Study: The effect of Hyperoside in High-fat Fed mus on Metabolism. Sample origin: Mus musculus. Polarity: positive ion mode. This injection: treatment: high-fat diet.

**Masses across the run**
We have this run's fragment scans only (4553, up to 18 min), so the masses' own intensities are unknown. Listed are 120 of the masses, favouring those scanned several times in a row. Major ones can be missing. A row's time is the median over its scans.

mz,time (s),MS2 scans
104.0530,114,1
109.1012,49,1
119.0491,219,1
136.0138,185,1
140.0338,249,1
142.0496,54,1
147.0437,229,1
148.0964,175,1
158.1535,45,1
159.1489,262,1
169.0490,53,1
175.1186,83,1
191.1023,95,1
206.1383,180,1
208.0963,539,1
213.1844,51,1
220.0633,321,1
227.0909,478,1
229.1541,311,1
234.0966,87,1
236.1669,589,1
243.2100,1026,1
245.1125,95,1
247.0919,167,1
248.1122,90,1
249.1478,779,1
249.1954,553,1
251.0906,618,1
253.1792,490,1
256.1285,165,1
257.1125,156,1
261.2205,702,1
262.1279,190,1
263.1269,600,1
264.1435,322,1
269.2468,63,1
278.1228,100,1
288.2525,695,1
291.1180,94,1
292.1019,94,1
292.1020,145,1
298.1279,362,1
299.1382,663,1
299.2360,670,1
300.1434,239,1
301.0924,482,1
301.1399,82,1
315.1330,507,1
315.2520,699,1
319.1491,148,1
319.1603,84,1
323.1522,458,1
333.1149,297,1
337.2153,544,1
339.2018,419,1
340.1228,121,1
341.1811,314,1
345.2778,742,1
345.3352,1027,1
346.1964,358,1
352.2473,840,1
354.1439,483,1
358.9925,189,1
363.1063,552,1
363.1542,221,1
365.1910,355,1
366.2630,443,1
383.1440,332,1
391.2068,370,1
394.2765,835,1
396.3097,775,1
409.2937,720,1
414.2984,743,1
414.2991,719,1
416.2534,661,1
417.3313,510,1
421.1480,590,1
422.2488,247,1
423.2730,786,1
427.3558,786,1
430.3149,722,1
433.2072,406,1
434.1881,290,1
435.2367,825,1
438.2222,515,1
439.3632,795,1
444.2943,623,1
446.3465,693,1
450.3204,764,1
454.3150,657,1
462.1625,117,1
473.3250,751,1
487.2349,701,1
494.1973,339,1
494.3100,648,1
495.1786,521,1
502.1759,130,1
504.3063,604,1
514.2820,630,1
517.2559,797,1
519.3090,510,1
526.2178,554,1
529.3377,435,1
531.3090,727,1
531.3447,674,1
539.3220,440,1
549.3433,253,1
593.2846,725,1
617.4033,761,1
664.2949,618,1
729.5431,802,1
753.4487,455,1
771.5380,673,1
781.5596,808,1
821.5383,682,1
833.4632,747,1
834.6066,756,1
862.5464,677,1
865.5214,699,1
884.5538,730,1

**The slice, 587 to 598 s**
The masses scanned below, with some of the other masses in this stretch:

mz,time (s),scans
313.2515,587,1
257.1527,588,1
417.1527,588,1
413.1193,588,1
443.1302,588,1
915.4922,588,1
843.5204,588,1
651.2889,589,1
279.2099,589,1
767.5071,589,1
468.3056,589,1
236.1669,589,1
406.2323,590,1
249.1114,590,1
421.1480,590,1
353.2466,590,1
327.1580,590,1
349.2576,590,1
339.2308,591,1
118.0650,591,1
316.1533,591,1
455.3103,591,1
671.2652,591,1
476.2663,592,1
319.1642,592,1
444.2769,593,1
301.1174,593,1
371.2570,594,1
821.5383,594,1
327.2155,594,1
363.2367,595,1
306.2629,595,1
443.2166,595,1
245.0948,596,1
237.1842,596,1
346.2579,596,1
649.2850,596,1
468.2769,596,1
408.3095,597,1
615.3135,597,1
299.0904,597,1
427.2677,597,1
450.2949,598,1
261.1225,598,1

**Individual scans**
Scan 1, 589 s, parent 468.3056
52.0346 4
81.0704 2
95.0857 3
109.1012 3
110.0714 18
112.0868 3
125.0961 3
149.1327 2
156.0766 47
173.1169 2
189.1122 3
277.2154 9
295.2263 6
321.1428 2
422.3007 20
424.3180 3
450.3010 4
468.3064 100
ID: Likely formula C24H41N3O6 ([M+H]+, ion C24H42N3O6+).
Assigned peaks: 81.0704: C6H9+ | 95.0857: C7H11+ | 109.1012: C8H13+ | 110.0714: C5H8N3+ | 112.0868: C5H10N3+ | 125.0961: C8H13O+ | 149.1327: C11H17+ | 156.0766: C6H10N3O2+ | 173.1169: C9H17O3+ | 189.1122: C9H17O4+ | 277.2154: C18H29O2+ | 295.2263: C18H31O3+ | 422.3007: C23H40N3O4+ | 424.3180: C23H42N3O4+ | 468.3064: C24H42N3O6+ (precursor)

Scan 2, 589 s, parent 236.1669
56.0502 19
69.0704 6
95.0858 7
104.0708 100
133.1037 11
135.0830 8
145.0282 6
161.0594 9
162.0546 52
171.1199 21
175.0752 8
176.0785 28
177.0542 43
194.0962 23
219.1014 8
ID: Fragments with one fitting formula: 104.0708 C4H10NO2+.

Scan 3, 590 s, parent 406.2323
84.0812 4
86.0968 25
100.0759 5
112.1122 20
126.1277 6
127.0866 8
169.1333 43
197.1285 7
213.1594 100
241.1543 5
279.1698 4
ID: Likely formula C21H31N3O5 ([M+H]+, ion C21H32N3O5+).
Assigned peaks: 84.0812: C5H10N+ | 86.0968: C5H12N+ | 100.0759: C5H10NO+ | 112.1122: C7H14N+ | 126.1277: C8H16N+ | 127.0866: C6H11N2O+ | 169.1333: C9H17N2O+ | 197.1285: C10H17N2O2+ | 213.1594: C11H21N2O2+ | 241.1543: C12H21N2O3+ | 279.1698: C15H23N2O3+

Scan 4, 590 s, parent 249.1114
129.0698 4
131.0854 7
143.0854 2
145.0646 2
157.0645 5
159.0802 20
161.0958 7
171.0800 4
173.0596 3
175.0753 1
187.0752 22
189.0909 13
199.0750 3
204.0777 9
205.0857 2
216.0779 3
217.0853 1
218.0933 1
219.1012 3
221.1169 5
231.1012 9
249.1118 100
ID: Ion formula C14H17O4+; adduct and structure open.
Assigned peaks: 129.0698: C10H9+ | 131.0854: C10H11+ | 143.0854: C11H11+ | 145.0646: C10H9O+ | 157.0645: C11H9O+ | 159.0802: C11H11O+ | 161.0958: C11H13O+ | 171.0800: C12H11O+ | 173.0596: C11H9O2+ | 175.0753: C11H11O2+ | 187.0752: C12H11O2+ | 189.0909: C12H13O2+ | 199.0750: C13H11O2+ | 204.0777: C12H12O3+• | 205.0857: C12H13O3+ | 216.0779: C13H12O3+• | 217.0853: C13H13O3+ | 219.1012: C13H15O3+ | 221.1169: C13H17O3+ | 231.1012: C14H15O3+ | 249.1118: C14H17O4+ (precursor)

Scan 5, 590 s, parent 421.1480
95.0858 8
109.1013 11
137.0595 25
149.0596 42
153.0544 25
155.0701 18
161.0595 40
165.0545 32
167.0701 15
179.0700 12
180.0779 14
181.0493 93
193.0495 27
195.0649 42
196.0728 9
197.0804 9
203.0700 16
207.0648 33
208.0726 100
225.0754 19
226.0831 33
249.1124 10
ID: Likely formula C21H24O9 ([M+H]+, ion C21H25O9+).
Assigned peaks: 95.0858: C7H11+ | 109.1013: C8H13+ | 137.0595: C8H9O2+ | 149.0596: C9H9O2+ | 153.0544: C8H9O3+ | 155.0701: C8H11O3+ | 161.0595: C10H9O2+ | 165.0545: C9H9O3+ | 167.0701: C9H11O3+ | 179.0700: C10H11O3+ | 180.0779: C10H12O3+• | 181.0493: C9H9O4+ | 193.0495: C10H9O4+ | 195.0649: C10H11O4+ | 197.0804: C10H13O4+ | 203.0700: C12H11O3+ | 207.0648: C11H11O4+ | 208.0726: C11H12O4+• | 225.0754: C11H13O5+ | 226.0831: C11H14O5+• | 249.1124: C14H17O4+

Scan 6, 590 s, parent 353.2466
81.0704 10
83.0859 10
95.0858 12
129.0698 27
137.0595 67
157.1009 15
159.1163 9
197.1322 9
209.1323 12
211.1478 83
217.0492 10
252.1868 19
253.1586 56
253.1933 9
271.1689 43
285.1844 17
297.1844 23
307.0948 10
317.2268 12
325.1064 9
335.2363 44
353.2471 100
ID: Ion formula C24H33O2+; adduct and structure open.
Assigned peaks: 81.0704: C6H9+ | 83.0859: C6H11+ | 95.0858: C7H11+ | 129.0698: C10H9+ | 137.0595: C8H9O2+ | 157.1009: C12H13+ | 159.1163: C12H15+ | 197.1322: C15H17+ | 209.1323: C16H17+ | 211.1478: C16H19+ | 252.1868: C19H24+• | 253.1586: C18H21O+ | 271.1689: C18H23O2+ | 285.1844: C19H25O2+ | 297.1844: C20H25O2+ | 317.2268: C24H29+ | 335.2363: C24H31O+ | 353.2471: C24H33O2+ (precursor)

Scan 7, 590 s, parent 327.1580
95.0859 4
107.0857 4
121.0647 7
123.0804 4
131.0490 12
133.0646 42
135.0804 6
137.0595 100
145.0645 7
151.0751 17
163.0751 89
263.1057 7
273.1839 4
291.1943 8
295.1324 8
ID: Ion formula C20H23O4+; adduct and structure open.
Assigned peaks: 95.0859: C7H11+ | 107.0857: C8H11+ | 121.0647: C8H9O+ | 123.0804: C8H11O+ | 131.0490: C9H7O+ | 133.0646: C9H9O+ | 135.0804: C9H11O+ | 137.0595: C8H9O2+ | 145.0645: C10H9O+ | 151.0751: C9H11O2+ | 163.0751: C10H11O2+ | 263.1057: C18H15O2+ | 295.1324: C19H19O3+

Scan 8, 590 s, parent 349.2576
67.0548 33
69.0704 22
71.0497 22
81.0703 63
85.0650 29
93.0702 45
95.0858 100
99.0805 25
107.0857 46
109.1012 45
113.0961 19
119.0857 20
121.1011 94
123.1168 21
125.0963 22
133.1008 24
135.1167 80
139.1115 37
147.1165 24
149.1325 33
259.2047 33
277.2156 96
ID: Likely formula C18H36O6 ([M+H]+, ion C18H37O6+). Class: Fatty Acyls.
Assigned peaks: 67.0548: C5H7+ | 69.0704: C5H9+ | 71.0497: C4H7O+ | 81.0703: C6H9+ | 85.0650: C5H9O+ | 93.0702: C7H9+ | 95.0858: C7H11+ | 99.0805: C6H11O+ | 107.0857: C8H11+ | 109.1012: C8H13+ | 113.0961: C7H13O+ | 119.0857: C9H11+ | 121.1011: C9H13+ | 123.1168: C9H15+ | 125.0963: C8H13O+ | 133.1008: C10H13+ | 135.1167: C10H15+ | 139.1115: C9H15O+ | 147.1165: C11H15+ | 149.1325: C11H17+ | 259.2047: C18H27O+ | 277.2156: C18H29O2+
Ranked candidates for C18H36O6 [M+H]+: 9,10,12,13-Tetrahydroxyoctadecanoic acid, CCCCCC(O)C(O)CC(O)C(O)CCCCCCCC(=O)O (0.19) | O=C(O)CCCCCCCC(O)CCC(O)C(O)CCCCCO (in silico) (0.05) | not listed (0.76)

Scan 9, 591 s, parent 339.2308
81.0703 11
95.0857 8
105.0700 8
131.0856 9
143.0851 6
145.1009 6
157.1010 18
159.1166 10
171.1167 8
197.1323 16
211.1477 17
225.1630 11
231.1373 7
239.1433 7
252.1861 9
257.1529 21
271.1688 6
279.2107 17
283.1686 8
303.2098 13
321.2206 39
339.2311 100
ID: Ion formula C23H31O2+; adduct and structure open.
Assigned peaks: 81.0703: C6H9+ | 95.0857: C7H11+ | 105.0700: C8H9+ | 131.0856: C10H11+ | 143.0851: C11H11+ | 145.1009: C11H13+ | 157.1010: C12H13+ | 159.1166: C12H15+ | 171.1167: C13H15+ | 197.1323: C15H17+ | 211.1477: C16H19+ | 225.1630: C17H21+ | 231.1373: C15H19O2+ | 239.1433: C17H19O+ | 252.1861: C19H24+• | 257.1529: C17H21O2+ | 271.1688: C18H23O2+ | 279.2107: C21H27+ | 283.1686: C19H23O2+ | 303.2098: C23H27+ | 321.2206: C23H29O+ | 339.2311: C23H31O2+ (precursor)

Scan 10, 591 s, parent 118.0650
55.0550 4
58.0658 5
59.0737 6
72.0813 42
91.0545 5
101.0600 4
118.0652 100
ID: Best ion formula, uncertain: C8H8N+.

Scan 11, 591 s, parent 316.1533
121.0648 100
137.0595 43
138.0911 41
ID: Likely formula C18H21NO4 ([M+H]+, ion C18H22NO4+).
Assigned peaks: 121.0648: C8H9O+ | 137.0595: C8H9O2+ | 138.0911: C8H12NO+
Ranked candidates for C18H21NO4 [M+H]+: n-dihydroferuloyltyramine, COc1cc(CCC(=O)NCCc2ccc(O)cc2)ccc1O (0.46) | not listed (0.54)

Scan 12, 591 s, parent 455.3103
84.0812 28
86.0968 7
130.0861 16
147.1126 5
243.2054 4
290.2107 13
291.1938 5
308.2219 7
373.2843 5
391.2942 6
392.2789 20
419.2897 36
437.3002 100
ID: Ion formula C24H43N2O6+; adduct and structure open.
Assigned peaks: 84.0812: C5H10N+ | 86.0968: C5H12N+ | 130.0861: C6H12NO2+ | 147.1126: C6H15N2O2+ | 290.2107: C18H28NO2+ | 308.2219: C18H30NO3+ | 373.2843: C23H37N2O2+ | 391.2942: C23H39N2O3+ | 392.2789: C23H38NO4+ | 419.2897: C24H39N2O4+ | 437.3002: C24H41N2O5+

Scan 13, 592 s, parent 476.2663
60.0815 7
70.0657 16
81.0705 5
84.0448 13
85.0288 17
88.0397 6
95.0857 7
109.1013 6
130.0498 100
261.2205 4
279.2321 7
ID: Candidate ion formulas, none certain: C23H42NO7S+ 0.65. Under C23H42NO7S+: fragments: 279.2321 C18H31O2+, 261.2205 C18H29O+, 130.0498 C5H8NO3+, 109.1013 C8H13+, 95.0857 C7H11+, 88.0397 C3H6NO2+, 85.0288 C4H5O2+, 84.0448 C4H6NO+, 81.0705 C6H9+, 70.0657 C4H8N+, 60.0815 C3H10N+.

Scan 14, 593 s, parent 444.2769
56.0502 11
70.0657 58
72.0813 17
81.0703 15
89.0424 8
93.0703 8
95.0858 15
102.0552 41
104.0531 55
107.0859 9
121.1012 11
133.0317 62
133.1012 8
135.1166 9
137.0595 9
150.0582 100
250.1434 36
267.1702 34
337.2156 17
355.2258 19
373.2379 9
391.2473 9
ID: Fragments with one fitting formula: 135.1166 C10H15+, 133.1012 C10H13+, 121.1012 C9H13+, 107.0859 C8H11+, 102.0552 C4H8NO2+, 95.0858 C7H11+, 93.0703 C7H9+, 81.0703 C6H9+.

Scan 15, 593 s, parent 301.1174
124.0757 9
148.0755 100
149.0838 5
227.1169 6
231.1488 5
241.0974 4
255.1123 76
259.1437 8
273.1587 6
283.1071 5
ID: Likely formula C16H16N2O4 ([M+H]+, ion C16H17N2O4+).
Assigned peaks: 124.0757: C7H10NO+ | 148.0755: C9H10NO+ | 227.1169: C14H15N2O+ | 241.0974: C14H13N2O2+ | 255.1123: C15H15N2O2+ | 283.1071: C16H15N2O3+

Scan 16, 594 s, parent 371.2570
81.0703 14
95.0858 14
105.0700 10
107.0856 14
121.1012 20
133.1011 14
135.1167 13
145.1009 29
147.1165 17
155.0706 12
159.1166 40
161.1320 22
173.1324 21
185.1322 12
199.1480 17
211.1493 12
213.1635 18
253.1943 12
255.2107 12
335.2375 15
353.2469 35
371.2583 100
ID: Ion formula C24H35O3+; adduct and structure open.
Assigned peaks: 81.0703: C6H9+ | 95.0858: C7H11+ | 105.0700: C8H9+ | 107.0856: C8H11+ | 121.1012: C9H13+ | 133.1011: C10H13+ | 135.1167: C10H15+ | 145.1009: C11H13+ | 147.1165: C11H15+ | 155.0706: C8H11O3+ | 159.1166: C12H15+ | 161.1320: C12H17+ | 173.1324: C13H17+ | 185.1322: C14H17+ | 199.1480: C15H19+ | 213.1635: C16H21+ | 253.1943: C19H25+ | 255.2107: C19H27+ | 335.2375: C24H31O+ | 353.2469: C24H33O2+ | 371.2583: C24H35O3+ (precursor)

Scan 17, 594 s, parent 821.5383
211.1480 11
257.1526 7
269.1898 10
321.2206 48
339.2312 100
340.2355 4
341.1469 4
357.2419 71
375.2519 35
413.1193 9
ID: Ion formula C46H77O12+; adduct and structure open. Class: Steroids and steroid derivatives.
Assigned peaks: 211.1480: C16H19+ | 257.1526: C17H21O2+ | 269.1898: C19H25O+ | 321.2206: C23H29O+ | 339.2312: C23H31O2+ | 357.2419: C23H33O3+ | 375.2519: C23H35O4+

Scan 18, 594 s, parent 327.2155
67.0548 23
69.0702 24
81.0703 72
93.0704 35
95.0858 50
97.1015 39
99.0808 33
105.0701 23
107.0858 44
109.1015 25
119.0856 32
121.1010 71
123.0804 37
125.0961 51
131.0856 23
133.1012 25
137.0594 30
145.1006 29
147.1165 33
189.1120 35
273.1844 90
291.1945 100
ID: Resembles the [M+H-H2O]+ spectrum of FA 18:2;O3 (m/z 311.2217); the precursor differs by +O. 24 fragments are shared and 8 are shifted. Ion formula C18H31O5+. The formula is firmer than the structure.
Assigned peaks: 67.0548: C5H7+ | 69.0702: C5H9+ | 81.0703: C6H9+ | 93.0704: C7H9+ | 95.0858: C7H11+ | 97.1015: C7H13+ | 99.0808: C6H11O+ | 105.0701: C8H9+ | 107.0858: C8H11+ | 109.1015: C8H13+ | 119.0856: C9H11+ | 121.1010: C9H13+ | 123.0804: C8H11O+ | 125.0961: C8H13O+ | 131.0856: C10H11+ | 133.1012: C10H13+ | 145.1006: C11H13+ | 147.1165: C11H15+ | 273.1844: C18H25O2+ | 291.1945: C18H27O3+

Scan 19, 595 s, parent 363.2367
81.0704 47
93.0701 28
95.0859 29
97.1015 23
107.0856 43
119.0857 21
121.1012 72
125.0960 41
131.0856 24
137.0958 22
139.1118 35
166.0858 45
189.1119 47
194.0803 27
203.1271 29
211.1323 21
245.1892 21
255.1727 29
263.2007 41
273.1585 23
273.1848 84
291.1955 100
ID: Likely formula C18H34O7 ([M+H]+, ion C18H35O7+).
Assigned peaks: 81.0704: C6H9+ | 93.0701: C7H9+ | 95.0859: C7H11+ | 97.1015: C7H13+ | 107.0856: C8H11+ | 119.0857: C9H11+ | 121.1012: C9H13+ | 125.0960: C8H13O+ | 131.0856: C10H11+ | 137.0958: C9H13O+ | 139.1118: C9H15O+ | 189.1119: C9H17O4+ | 203.1271: C10H19O4+ | 245.1892: C17H25O+ | 263.2007: C17H27O2+ | 273.1848: C18H25O2+ | 291.1955: C18H27O3+

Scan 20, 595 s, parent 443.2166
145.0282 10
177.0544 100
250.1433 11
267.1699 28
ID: Ion formula C24H31N2O6+; adduct and structure open.
Assigned peaks: 145.0282: C9H5O2+ | 177.0544: C10H9O3+ | 250.1433: C14H20NO3+ | 267.1699: C14H23N2O3+

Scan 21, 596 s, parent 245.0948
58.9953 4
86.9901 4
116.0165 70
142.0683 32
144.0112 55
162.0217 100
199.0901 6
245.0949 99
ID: Likely formula C10H16N2O3S ([M+H]+, ion C10H17N2O3S+). Class: Carboxylic acids and derivatives.
Assigned peaks: 58.9953: C2H3S+ | 86.9901: C3H3OS+ | 116.0165: C4H6NOS+ | 142.0683: C7H12NS+ | 144.0112: C5H6NO2S+ | 162.0217: C5H8NO3S+ | 199.0901: C9H15N2OS+ | 245.0949: C10H17N2O3S+ (precursor)

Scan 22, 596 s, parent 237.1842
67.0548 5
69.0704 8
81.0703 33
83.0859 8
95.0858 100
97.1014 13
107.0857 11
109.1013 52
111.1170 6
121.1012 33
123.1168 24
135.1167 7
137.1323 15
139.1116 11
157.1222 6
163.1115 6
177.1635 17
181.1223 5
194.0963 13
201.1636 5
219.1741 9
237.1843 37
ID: Likely formula C15H24O2 ([M+H]+, ion C15H25O2+).
Assigned peaks: 67.0548: C5H7+ | 69.0704: C5H9+ | 81.0703: C6H9+ | 83.0859: C6H11+ | 95.0858: C7H11+ | 97.1014: C7H13+ | 107.0857: C8H11+ | 109.1013: C8H13+ | 111.1170: C8H15+ | 121.1012: C9H13+ | 123.1168: C9H15+ | 135.1167: C10H15+ | 137.1323: C10H17+ | 139.1116: C9H15O+ | 157.1222: C9H17O2+ | 163.1115: C11H15O+ | 177.1635: C13H21+ | 181.1223: C11H17O2+ | 201.1636: C15H21+ | 219.1741: C15H23O+ | 237.1843: C15H25O2+ (precursor)

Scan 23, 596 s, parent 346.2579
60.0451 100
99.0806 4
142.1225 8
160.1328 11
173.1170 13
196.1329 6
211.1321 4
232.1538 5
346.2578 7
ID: Fragments with one fitting formula: 173.1170 C9H17O3+, 160.1328 C8H18NO2+, 142.1225 C8H16NO+.

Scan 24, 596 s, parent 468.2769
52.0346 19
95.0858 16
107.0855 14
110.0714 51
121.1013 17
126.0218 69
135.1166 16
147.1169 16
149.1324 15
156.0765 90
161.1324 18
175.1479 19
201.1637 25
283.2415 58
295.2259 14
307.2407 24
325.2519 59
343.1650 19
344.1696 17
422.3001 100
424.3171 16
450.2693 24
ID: Fragments with one fitting formula: 161.1324 C12H17+, 156.0765 C6H10N3O2+, 149.1324 C11H17+, 147.1169 C11H15+, 135.1166 C10H15+, 121.1013 C9H13+, 110.0714 C5H8N3+, 107.0855 C8H11+, 95.0858 C7H11+.

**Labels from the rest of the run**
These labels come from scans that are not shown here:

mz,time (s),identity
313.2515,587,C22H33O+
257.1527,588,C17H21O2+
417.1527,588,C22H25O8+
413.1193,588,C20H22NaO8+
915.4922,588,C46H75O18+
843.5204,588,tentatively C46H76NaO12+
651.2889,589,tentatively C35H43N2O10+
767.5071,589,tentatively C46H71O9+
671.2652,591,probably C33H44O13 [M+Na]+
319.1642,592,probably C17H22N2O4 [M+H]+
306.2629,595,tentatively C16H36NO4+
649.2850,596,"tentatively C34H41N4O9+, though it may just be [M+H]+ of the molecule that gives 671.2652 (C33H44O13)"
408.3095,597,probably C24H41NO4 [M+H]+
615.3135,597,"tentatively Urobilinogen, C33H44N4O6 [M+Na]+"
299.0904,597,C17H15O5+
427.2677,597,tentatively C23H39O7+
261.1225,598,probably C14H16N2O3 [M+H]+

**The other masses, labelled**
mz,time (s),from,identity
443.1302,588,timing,probably [M+Na]+ of the molecule that gives 421.1480 (C21H24O9)
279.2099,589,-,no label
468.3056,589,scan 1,probably C24H41N3O6 [M+H]+
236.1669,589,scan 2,no label
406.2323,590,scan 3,probably C21H31N3O5 [M+H]+
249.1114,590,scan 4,C14H17O4+
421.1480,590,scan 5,probably C21H24O9 [M+H]+
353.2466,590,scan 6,C24H33O2+
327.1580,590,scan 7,C20H23O4+
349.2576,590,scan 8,probably C18H36O6 [M+H]+
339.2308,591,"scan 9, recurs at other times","C23H31O2+ (perhaps background, or a peak's tail)"
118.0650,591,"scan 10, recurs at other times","tentatively C8H8N+ (perhaps background, or a peak's tail)"
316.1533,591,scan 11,probably C18H21NO4 [M+H]+
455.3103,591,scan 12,C24H43N2O6+
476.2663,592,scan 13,no label
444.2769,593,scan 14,no label
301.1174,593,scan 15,probably C16H16N2O4 [M+H]+
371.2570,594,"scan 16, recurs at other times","C24H35O3+ (perhaps background, or a peak's tail)"
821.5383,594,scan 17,C46H77O12+
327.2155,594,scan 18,C18H31O5+
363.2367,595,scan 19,probably C18H34O7 [M+H]+
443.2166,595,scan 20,C24H31N2O6+
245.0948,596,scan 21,probably C10H16N2O3S [M+H]+
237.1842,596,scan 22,probably C15H24O2 [M+H]+
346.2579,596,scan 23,no label
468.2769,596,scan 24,no label
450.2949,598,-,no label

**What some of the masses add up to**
- At 590 s, 2 masses probably come from one molecule, C21H24O9: 421.1480 [M+H]+ and 443.1302 [M+Na]+.